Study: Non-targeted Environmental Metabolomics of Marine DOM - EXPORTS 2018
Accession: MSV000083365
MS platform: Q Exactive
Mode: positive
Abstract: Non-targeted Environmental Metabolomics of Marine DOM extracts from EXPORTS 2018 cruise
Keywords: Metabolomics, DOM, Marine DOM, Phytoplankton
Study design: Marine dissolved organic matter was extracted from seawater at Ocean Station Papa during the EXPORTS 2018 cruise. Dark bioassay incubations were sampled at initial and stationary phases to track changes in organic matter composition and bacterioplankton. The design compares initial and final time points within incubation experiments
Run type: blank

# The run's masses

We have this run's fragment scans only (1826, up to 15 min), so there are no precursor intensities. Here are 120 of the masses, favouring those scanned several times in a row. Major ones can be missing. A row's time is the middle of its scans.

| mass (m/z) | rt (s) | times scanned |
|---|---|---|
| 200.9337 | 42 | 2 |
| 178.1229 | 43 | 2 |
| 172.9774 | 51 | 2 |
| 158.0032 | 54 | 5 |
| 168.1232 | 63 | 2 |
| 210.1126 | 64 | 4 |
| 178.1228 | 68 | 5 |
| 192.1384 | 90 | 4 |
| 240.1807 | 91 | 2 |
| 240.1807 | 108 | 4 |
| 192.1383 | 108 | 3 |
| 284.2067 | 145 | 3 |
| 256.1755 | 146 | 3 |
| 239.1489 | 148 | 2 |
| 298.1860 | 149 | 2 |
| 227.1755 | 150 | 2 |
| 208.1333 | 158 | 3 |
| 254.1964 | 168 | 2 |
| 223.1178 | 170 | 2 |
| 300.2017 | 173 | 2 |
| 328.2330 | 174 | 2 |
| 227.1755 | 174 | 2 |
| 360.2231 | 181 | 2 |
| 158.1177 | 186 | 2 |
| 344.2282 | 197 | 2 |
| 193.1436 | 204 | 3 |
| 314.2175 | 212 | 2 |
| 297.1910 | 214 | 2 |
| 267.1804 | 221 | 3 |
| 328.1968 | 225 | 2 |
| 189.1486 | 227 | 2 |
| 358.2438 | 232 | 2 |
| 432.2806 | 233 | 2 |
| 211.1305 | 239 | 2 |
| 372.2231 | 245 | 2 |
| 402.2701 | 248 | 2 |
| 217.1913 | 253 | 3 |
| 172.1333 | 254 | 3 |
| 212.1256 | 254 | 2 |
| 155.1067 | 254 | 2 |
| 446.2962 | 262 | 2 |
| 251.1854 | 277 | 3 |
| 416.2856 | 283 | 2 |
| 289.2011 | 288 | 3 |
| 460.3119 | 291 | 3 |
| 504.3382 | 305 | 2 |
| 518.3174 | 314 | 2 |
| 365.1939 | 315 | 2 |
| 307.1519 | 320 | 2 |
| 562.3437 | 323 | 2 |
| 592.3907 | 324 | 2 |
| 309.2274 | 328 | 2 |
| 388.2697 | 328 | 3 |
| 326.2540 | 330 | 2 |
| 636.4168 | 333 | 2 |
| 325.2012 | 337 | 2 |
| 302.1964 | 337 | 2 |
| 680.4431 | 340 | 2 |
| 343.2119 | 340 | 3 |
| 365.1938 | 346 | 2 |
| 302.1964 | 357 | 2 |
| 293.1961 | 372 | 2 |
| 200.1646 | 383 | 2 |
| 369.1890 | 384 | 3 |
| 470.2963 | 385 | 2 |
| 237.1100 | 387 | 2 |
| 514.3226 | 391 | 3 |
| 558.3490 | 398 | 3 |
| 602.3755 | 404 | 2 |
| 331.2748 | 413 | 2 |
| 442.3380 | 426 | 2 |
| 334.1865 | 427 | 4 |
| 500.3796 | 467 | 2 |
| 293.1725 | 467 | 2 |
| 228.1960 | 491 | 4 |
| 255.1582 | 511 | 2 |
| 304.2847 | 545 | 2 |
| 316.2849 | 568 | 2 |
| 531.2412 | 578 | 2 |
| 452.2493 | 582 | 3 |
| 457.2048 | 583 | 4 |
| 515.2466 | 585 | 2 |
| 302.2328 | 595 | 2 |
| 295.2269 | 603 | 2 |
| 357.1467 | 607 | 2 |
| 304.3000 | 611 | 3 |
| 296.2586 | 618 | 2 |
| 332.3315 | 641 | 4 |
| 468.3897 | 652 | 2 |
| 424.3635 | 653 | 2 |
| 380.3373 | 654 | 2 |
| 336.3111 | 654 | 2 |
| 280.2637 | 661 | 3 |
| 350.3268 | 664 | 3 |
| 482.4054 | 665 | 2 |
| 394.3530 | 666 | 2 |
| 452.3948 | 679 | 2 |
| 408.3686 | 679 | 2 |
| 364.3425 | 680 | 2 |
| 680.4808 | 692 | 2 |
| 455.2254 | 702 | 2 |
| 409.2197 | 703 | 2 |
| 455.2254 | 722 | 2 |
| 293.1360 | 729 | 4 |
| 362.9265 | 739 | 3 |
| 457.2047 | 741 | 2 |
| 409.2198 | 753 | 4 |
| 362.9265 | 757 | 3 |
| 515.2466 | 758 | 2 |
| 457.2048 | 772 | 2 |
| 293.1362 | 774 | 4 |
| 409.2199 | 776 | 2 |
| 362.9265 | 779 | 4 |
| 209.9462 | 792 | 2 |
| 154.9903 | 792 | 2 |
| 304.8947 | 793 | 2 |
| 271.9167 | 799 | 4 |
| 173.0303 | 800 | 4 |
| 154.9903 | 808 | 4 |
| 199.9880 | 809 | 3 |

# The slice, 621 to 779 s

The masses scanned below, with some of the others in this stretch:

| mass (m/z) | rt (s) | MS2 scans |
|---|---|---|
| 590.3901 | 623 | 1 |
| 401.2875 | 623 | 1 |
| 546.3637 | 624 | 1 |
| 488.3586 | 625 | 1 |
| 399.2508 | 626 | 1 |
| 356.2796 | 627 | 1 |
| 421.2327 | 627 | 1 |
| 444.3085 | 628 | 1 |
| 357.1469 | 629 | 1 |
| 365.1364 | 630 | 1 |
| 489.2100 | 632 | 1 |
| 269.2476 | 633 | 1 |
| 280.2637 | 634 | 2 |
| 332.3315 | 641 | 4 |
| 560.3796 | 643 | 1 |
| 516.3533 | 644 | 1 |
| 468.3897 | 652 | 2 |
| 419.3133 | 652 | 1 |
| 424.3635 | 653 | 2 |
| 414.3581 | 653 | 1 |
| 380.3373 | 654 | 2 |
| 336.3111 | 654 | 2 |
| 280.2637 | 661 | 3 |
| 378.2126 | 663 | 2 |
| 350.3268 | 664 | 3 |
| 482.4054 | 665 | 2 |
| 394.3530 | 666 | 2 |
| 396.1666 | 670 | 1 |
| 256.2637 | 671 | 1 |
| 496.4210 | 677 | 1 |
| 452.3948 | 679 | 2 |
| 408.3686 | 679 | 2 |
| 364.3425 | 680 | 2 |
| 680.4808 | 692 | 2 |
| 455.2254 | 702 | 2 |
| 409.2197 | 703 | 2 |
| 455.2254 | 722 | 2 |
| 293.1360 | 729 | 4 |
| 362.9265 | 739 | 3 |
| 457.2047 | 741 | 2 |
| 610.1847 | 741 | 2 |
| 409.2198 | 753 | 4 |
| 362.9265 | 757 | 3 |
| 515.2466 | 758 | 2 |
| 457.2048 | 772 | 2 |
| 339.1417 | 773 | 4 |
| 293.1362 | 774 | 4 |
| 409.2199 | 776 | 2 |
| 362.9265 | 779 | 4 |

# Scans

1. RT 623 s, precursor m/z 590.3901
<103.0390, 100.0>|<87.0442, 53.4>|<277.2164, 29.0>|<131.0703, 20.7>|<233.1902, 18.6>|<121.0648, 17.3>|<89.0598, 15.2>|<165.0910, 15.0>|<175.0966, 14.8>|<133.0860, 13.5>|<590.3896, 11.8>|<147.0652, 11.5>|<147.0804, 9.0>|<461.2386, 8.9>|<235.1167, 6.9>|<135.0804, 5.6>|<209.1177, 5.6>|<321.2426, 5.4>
Ion C30H56NO10+, likely [M+NH4]+ of C30H52O10; structure open. Likely class: Benzene and substituted derivatives.
Peaks: m/z 590.3896 precursor; m/z 461.2386 C22H37O10+ (loss of C8H19N); m/z 321.2426 C20H33O3+; m/z 277.2164 C18H29O2+; m/z 233.1902 C16H25O+; m/z 209.1177 C12H17O3+; m/z 175.0966 C8H15O4+; m/z 165.0910 C10H13O2+; m/z 147.0804 C10H11O+; m/z 147.0652 C6H11O4+; m/z 135.0804 C9H11O+; m/z 133.0860 C6H13O3+; m/z 131.0703 C6H11O3+; m/z 121.0648 C8H9O+; m/z 103.0390 C4H7O3+; m/z 89.0598 C4H9O2+; m/z 87.0442 C4H7O2+
Structure candidates for C30H52O10 [M+NH4]+, most likely first: CC(C)(C)CC(C)(C)c1ccc(OCCOCCOCCOCCOCCOCCOCCOCC(=O)O)cc1 (in silico), p=18%; CCCCCCCCc1ccc(OCCOCCOCCOCCOCCOCCOCCOCC(=O)O)cc1, p=7%; other, p=75%

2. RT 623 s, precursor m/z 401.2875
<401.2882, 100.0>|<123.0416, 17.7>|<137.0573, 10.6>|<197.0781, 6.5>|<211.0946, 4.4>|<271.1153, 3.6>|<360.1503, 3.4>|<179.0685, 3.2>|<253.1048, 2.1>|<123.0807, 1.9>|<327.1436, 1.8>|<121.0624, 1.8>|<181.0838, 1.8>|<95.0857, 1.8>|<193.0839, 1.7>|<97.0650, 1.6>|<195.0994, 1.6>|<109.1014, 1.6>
Ion C20H42NaO6+, likely [M+Na]+ of C20H42O6; structure open. Another ion of the same compound would help confirm this.
Peaks: m/z 401.2882 precursor; m/z 109.1014 C8H13+; m/z 97.0650 C6H9O+; m/z 95.0857 C7H11+

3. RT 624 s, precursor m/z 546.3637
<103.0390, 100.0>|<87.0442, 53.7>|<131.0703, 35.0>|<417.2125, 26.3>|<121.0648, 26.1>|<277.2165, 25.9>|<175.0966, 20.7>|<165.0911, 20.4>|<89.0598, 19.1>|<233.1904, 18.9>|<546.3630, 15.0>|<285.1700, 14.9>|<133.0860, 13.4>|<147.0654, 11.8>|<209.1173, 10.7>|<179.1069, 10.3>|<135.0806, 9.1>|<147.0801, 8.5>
Ion C28H52NO9+, likely [M+NH4]+ of C28H48O9; structure open. Likely class: Benzene and substituted derivatives.
Peaks: m/z 546.3630 precursor; m/z 417.2125 C20H33O9+ (loss of C8H19N); m/z 285.1700 C15H25O5+; m/z 277.2165 C18H29O2+; m/z 233.1904 C16H25O+; m/z 209.1173 C12H17O3+; m/z 179.1069 C11H15O2+; m/z 175.0966 C8H15O4+; m/z 165.0911 C10H13O2+; m/z 147.0801 C10H11O+; m/z 147.0654 C6H11O4+; m/z 135.0806 C9H11O+; m/z 133.0860 C6H13O3+; m/z 131.0703 C6H11O3+; m/z 121.0648 C8H9O+; m/z 103.0390 C4H7O3+; m/z 89.0598 C4H9O2+; m/z 87.0442 C4H7O2+
Structure candidates for C28H48O9 [M+NH4]+, most likely first: CC(C)(C)CC(C)(C)c1ccc(OCCOCCOCCOCCOCCOCCOCC(=O)O)cc1 (in silico), p=22%; CCCCCCCCc1ccc(OCCOCCOCCOCCOCCOCCOCC(=O)O)cc1, p=6%; other, p=72%

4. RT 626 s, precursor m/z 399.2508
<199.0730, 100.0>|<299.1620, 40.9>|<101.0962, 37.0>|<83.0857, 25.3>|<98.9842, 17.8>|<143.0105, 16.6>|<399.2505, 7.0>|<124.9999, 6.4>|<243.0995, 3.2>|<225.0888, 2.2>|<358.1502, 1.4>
[M+H]+, C18H39O7P, CCCCOCCOP(=O)(OCCOCCCC)OCCOCCCC, Tri(butoxyethyl)phosphate [level 2]. Belongs to Organic phosphoric acids and derivatives.
Peaks: m/z 399.2505 precursor; m/z 299.1620 C12H28O6P+ (loss of C6H12O); m/z 243.0995 C8H20O6P+ (loss of C10H20O); m/z 225.0888 C8H18O5P+ (loss of C10H22O2); m/z 199.0730 C6H16O5P+; m/z 143.0105 C2H8O5P+; m/z 124.9999 C2H6O4P+; m/z 101.0962 C6H13O+; m/z 98.9842 H4O4P+; m/z 83.0857 C6H11+

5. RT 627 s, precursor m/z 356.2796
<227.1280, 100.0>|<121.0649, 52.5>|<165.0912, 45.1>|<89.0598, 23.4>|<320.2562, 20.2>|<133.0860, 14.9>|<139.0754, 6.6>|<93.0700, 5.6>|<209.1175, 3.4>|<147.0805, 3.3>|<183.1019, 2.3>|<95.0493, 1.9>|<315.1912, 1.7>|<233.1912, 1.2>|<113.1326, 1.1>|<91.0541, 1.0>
The ion is C20H38NO4+. Likely class: Benzene and substituted derivatives.
Peaks: m/z 227.1280 C12H19O4+ (loss of C8H19N); m/z 165.0912 C10H13O2+; m/z 139.0754 C8H11O2+; m/z 121.0649 C8H9O+; m/z 93.0700 C7H9+

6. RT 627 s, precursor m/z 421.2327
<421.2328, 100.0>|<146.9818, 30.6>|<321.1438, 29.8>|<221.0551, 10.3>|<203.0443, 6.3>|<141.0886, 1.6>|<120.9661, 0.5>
Appears at about the same time as scan 4, and together they fit one molecule, C18H39O7P, as [M+H]+ there and [M+Na]+ here. That would make the ion C18H39NaO7P+.
Peaks: m/z 421.2328 precursor; m/z 321.1438 C12H27NaO6P+ (loss of C6H12O); m/z 221.0551 C6H15NaO5P+; m/z 203.0443 C6H13NaO4P+; m/z 146.9818 C2H5NaO4P+; m/z 141.0886 C6H14NaO2+
Structure candidates for C18H39O7P [M+Na]+, most likely first: Tri(butoxyethyl)phosphate, CCCCOCCOP(=O)(OCCOCCCC)OCCOCCCC, p=17%; other, p=83%

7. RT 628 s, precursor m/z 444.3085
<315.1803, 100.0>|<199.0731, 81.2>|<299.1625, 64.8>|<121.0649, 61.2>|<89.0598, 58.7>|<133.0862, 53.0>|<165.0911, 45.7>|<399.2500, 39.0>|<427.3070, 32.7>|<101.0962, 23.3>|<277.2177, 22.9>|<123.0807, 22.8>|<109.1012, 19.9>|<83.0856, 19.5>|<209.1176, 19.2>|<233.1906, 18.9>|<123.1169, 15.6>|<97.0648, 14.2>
Precursor loses C2H7N to 399.2500. Low-mass fragments fit 133.0862 C6H13O3+, 123.1169 C9H15+, 121.0649 C8H9O+, 109.1012 C8H13+, 101.0962 C6H13O+, 97.0648 C6H9O+, 89.0598 C4H9O2+, 83.0856 C6H11+.

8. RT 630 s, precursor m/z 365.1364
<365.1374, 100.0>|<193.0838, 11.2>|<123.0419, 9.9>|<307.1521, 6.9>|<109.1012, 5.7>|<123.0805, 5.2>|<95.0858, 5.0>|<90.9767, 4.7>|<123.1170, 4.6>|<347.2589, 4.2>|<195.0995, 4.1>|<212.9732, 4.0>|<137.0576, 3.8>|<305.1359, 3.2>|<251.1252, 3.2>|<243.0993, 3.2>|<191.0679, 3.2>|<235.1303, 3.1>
Ion C20H22NaO5+, likely [M+Na]+ of C20H22O5; structure open.
Peaks: m/z 365.1374 precursor; m/z 243.0993 C13H16NaO3+ (loss of C7H6O2); m/z 195.0995 C9H16NaO3+ (loss of C11H6O2); m/z 193.0838 C9H14NaO3+ (loss of C11H8O2); m/z 191.0679 C9H12NaO3+ (loss of C11H10O2); m/z 137.0576 C6H10NaO2+; m/z 123.1170 C9H15+; m/z 123.0419 C5H8NaO2+; m/z 109.1012 C8H13+; m/z 95.0858 C7H11+

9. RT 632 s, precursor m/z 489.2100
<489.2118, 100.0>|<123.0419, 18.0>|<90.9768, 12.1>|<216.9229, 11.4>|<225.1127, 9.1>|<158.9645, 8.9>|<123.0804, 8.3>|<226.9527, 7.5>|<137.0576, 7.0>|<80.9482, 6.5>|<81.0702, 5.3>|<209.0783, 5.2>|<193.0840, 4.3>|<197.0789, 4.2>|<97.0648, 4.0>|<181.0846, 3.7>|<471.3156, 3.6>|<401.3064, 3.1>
Ion formula probably C24H34NaO9+.
Peaks: m/z 489.2118 precursor; m/z 225.1127 C12H17O4+; m/z 209.0783 C9H14NaO4+; m/z 197.0789 C8H14NaO4+; m/z 193.0840 C9H14NaO3+; m/z 181.0846 C8H14NaO3+; m/z 137.0576 C6H10NaO2+; m/z 123.0419 C5H8NaO2+; m/z 97.0648 C6H9O+; m/z 81.0702 C6H9+

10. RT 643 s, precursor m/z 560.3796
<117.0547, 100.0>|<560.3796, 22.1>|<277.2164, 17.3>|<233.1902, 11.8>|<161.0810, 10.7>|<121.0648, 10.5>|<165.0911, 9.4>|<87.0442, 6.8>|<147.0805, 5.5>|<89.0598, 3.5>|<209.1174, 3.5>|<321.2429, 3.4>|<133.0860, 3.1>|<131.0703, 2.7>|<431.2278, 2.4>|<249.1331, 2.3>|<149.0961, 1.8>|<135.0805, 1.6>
Ion C29H54NO9+, likely [M+NH4]+ of C29H50O9; structure open. Likely class: Benzene and substituted derivatives.
Peaks: m/z 560.3796 precursor; m/z 277.2164 C18H29O2+; m/z 233.1902 C16H25O+; m/z 165.0911 C10H13O2+; m/z 161.0810 C7H13O4+; m/z 147.0805 C10H11O+; m/z 121.0648 C8H9O+; m/z 117.0547 C5H9O3+; m/z 87.0442 C4H7O2+
Structure candidates for C29H50O9 [M+NH4]+, most likely first: COC(=O)COCCOCCOCCOCCOCCOCCOc1ccc(C(C)(C)CC(C)(C)C)cc1 (in silico), p=22%; CCCCCCCCc1ccc(OCCOCCOCCOCCOCCOCCOCC(=O)OC)cc1, p=4%; other, p=74%

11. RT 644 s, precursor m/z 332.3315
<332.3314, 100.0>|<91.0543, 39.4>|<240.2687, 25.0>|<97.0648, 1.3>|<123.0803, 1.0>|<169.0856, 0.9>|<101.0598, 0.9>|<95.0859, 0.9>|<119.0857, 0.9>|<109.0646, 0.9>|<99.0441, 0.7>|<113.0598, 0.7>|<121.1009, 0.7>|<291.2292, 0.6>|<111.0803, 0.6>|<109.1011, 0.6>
[M]+ of C23H42N: Benzyl-dimethyl-tetradecylammonium, CCCCCCCCCCCCCC[N+](C)(C)Cc1ccccc1, or an isomer much like it. Likely class: Benzene and substituted derivatives.
Peaks: m/z 332.3314 precursor; m/z 240.2687 C16H34N+ (loss of C7H8); m/z 91.0543 C7H7+

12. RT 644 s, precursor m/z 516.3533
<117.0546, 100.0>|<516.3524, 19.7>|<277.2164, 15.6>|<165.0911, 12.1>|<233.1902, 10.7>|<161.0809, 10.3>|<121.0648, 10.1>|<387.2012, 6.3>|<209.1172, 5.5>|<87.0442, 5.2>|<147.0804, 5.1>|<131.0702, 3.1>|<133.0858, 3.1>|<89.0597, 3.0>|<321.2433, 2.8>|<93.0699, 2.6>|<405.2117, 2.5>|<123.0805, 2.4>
Ion C27H50NO8+, likely [M+NH4]+ of C27H46O8; structure open. Likely class: Benzene and substituted derivatives.
Peaks: m/z 516.3524 precursor; m/z 387.2012 C19H31O8+ (loss of C8H19N); m/z 277.2164 C18H29O2+; m/z 233.1902 C16H25O+; m/z 209.1172 C12H17O3+; m/z 165.0911 C10H13O2+; m/z 161.0809 C7H13O4+; m/z 147.0804 C10H11O+; m/z 121.0648 C8H9O+; m/z 117.0546 C5H9O3+; m/z 87.0442 C4H7O2+
Structure candidates for C27H46O8 [M+NH4]+, most likely first: COC(=O)COCCOCCOCCOCCOCCOc1ccc(C(C)(C)CC(C)(C)C)cc1 (in silico), p=23%; other, p=77%

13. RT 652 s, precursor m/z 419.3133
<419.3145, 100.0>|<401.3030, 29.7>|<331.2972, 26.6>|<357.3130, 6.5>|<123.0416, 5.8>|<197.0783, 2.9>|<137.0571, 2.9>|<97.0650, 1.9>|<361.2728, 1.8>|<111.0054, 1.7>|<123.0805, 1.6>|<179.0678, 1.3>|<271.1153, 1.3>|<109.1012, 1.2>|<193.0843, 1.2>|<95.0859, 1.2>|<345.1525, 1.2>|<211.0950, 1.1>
Ion C24H44NaO4+, likely [M+Na]+ of C24H44O4; structure open.
Peaks: m/z 419.3145 precursor; m/z 401.3030 C24H42NaO3+ (loss of H2O); m/z 357.3130 C23H42NaO+ (loss of CH2O3); m/z 331.2972 C21H40NaO+ (loss of C3H4O3); m/z 197.0783 C8H14NaO4+; m/z 193.0843 C9H14NaO3+; m/z 179.0678 C8H12NaO3+; m/z 137.0571 C6H10NaO2+; m/z 123.0416 C5H8NaO2+; m/z 111.0054 C3H4NaO3+; m/z 109.1012 C8H13+; m/z 97.0650 C6H9O+

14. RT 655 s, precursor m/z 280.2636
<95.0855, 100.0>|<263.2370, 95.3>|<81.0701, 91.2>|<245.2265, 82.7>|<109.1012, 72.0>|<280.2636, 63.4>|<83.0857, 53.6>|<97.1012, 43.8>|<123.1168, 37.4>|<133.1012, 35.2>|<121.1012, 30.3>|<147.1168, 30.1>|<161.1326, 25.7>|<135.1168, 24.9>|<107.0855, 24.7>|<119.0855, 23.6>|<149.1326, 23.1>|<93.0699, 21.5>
The ion is C18H34NO+. Likely class: Fatty Acyls.
Peaks: m/z 280.2636 precursor; m/z 263.2370 C18H31O+ (loss of NH3); m/z 245.2265 C18H29+ (loss of H2O + NH3); m/z 149.1326 C11H17+ (loss of C7H17NO); m/z 147.1168 C11H15+; m/z 135.1168 C10H15+ (loss of C8H19NO); m/z 133.1012 C10H13+; m/z 123.1168 C9H15+ (loss of C9H19NO); m/z 121.1012 C9H13+ (loss of C9H21NO); m/z 119.0855 C9H11+; m/z 109.1012 C8H13+ (loss of C10H21NO); m/z 107.0855 C8H11+ (loss of C10H23NO); m/z 97.1012 C7H13+ (loss of C11H21NO); m/z 95.0855 C7H11+ (loss of C11H23NO); m/z 93.0699 C7H9+ (loss of C11H25NO); m/z 83.0857 C6H11+ (loss of C12H23NO); m/z 81.0701 C6H9+ (loss of C12H25NO)

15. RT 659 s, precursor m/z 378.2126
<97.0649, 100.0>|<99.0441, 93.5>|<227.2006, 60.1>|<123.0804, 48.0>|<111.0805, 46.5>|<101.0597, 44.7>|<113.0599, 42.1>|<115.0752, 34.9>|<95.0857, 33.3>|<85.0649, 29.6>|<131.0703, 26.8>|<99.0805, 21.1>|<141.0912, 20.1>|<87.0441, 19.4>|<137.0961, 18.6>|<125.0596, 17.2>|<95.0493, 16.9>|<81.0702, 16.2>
Ion formula probably C17H32NO8+.
Peaks: m/z 227.2006 C14H27O2+ (loss of C3H5NO6); m/z 141.0912 C8H13O2+; m/z 137.0961 C9H13O+; m/z 131.0703 C6H11O3+; m/z 125.0596 C7H9O2+; m/z 115.0752 C6H11O2+; m/z 113.0599 C6H9O2+; m/z 111.0805 C7H11O+; m/z 101.0597 C5H9O2+; m/z 99.0805 C6H11O+; m/z 99.0441 C5H7O2+; m/z 97.0649 C6H9O+; m/z 95.0857 C7H11+; m/z 95.0493 C6H7O+; m/z 87.0441 C4H7O2+; m/z 85.0649 C5H9O+; m/z 81.0702 C6H9+

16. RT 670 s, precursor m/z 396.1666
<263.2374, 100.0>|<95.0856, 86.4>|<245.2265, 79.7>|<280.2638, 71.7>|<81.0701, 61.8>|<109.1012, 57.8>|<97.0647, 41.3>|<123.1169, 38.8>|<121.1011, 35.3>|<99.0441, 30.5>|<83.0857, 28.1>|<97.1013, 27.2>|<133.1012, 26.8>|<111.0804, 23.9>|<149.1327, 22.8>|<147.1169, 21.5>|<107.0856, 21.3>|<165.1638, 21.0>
Low-mass fragments fit 165.1638 C12H21+, 149.1327 C11H17+, 147.1169 C11H15+, 133.1012 C10H13+, 123.1169 C9H15+, 121.1011 C9H13+, 111.0804 C7H11O+, 109.1012 C8H13+, 107.0856 C8H11+, 99.0441 C5H7O2+, 97.1013 C7H13+, 97.0647 C6H9O+, 95.0856 C7H11+, 83.0857 C6H11+, 81.0701 C6H9+.

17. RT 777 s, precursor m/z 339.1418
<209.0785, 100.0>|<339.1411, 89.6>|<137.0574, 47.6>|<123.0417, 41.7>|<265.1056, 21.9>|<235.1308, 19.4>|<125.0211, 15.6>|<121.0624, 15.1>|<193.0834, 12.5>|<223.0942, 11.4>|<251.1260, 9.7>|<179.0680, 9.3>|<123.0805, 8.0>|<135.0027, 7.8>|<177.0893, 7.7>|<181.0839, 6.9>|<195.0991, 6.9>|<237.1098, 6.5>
Ion C15H24NaO7+, likely [M+Na]+ of C15H24O7; structure open.
Peaks: m/z 339.1411 precursor; m/z 265.1056 C12H18NaO5+ (loss of C3H6O2); m/z 251.1260 C12H20NaO4+ (loss of C3H4O3); m/z 237.1098 C11H18NaO4+ (loss of C4H6O3); m/z 235.1308 C12H20NaO3+ (loss of C3H4O4); m/z 223.0942 C10H16NaO4+ (loss of C5H8O3); m/z 209.0785 C9H14NaO4+ (loss of C6H10O3); m/z 195.0991 C9H16NaO3+ (loss of C6H8O4); m/z 193.0834 C9H14NaO3+ (loss of C6H10O4); m/z 181.0839 C8H14NaO3+ (loss of C7H10O4); m/z 179.0680 C8H12NaO3+ (loss of C7H12O4); m/z 177.0893 C9H14NaO2+ (loss of C6H10O5); m/z 137.0574 C6H10NaO2+; m/z 125.0211 C4H6NaO3+; m/z 123.0417 C5H8NaO2+; m/z 121.0624 C6H10NaO+

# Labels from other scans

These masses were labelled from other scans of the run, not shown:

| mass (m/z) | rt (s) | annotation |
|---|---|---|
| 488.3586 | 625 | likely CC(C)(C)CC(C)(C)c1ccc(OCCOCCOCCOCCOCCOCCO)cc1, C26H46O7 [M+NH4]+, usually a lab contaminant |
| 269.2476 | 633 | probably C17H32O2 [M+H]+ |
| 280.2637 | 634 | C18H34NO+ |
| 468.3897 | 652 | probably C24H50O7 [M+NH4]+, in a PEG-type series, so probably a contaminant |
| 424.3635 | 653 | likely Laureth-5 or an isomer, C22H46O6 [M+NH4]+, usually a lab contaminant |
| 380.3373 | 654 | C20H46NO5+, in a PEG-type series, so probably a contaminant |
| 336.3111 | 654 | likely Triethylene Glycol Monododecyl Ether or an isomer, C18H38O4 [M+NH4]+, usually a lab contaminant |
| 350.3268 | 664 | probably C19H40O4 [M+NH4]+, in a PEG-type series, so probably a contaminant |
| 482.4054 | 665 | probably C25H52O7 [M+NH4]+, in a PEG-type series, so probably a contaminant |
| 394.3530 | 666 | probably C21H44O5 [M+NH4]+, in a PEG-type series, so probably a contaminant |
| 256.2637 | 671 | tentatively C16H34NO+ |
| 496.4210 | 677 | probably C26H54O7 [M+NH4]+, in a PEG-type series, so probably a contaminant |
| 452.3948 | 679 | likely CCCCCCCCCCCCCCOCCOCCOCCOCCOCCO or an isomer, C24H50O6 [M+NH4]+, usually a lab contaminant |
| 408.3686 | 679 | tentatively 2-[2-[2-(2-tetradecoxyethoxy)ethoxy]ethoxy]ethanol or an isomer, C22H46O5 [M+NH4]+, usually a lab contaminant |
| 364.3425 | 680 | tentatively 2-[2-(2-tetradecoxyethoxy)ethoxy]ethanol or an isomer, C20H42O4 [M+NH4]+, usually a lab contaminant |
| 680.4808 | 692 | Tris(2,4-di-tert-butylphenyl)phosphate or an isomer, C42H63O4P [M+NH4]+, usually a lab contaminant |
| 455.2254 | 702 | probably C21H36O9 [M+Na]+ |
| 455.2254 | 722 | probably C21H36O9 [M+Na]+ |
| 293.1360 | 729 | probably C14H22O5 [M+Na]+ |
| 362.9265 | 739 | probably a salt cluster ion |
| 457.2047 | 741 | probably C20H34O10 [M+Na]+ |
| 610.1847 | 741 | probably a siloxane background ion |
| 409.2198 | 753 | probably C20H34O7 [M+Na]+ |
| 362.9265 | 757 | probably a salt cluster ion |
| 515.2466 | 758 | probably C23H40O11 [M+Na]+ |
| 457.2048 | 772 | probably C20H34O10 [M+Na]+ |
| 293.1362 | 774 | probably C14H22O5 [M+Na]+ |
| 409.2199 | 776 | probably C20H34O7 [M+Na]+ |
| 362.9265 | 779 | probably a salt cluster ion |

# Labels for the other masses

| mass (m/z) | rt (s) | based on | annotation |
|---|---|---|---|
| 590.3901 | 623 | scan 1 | probably C30H52O10 [M+NH4]+ |
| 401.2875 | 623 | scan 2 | probably C20H42O6 [M+Na]+ |
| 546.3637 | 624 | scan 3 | probably C28H48O9 [M+NH4]+ |
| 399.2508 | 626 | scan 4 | putatively Tri(butoxyethyl)phosphate, C18H39O7P [M+H]+, usually a lab contaminant |
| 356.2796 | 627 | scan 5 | C20H38NO4+, in a PEG-type series, so probably a contaminant |
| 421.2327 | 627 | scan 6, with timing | probably [M+Na]+ of the molecule that gives 399.2508 (putatively Tri(butoxyethyl)phosphate), usually a lab contaminant |
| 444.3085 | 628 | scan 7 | unknown |
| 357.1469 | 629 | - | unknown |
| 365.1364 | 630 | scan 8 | probably C20H22O5 [M+Na]+ |
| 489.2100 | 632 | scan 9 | tentatively C24H34NaO9+ |
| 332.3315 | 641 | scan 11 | Benzyl-dimethyl-tetradecylammonium or an isomer, C23H42N [M]+, usually a lab contaminant |
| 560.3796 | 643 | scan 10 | probably C29H50O9 [M+NH4]+ |
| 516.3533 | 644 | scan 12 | probably C27H46O8 [M+NH4]+ |
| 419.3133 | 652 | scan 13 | probably C24H44O4 [M+Na]+ |
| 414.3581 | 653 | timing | probably [M+NH4]+ of the molecule that gives 419.3133 (C24H44O4) |
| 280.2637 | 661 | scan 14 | C18H34NO+ |
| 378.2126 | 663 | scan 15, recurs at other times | tentatively C17H32NO8+ (perhaps background, or a peak's tail) |
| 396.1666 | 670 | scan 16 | unknown |
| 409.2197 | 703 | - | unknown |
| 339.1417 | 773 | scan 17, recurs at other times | probably C15H24O7 [M+Na]+ (perhaps background, or a peak's tail) |

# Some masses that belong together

- At 626 s, 2 masses probably come from one molecule, putatively Tri(butoxyethyl)phosphate (C18H39O7P), usually a lab contaminant: 399.2508 [M+H]+ and 421.2327 [M+Na]+.
- At 652 s, 2 masses probably come from one molecule, C24H44O4: 419.3133 [M+Na]+ and 414.3581 [M+NH4]+.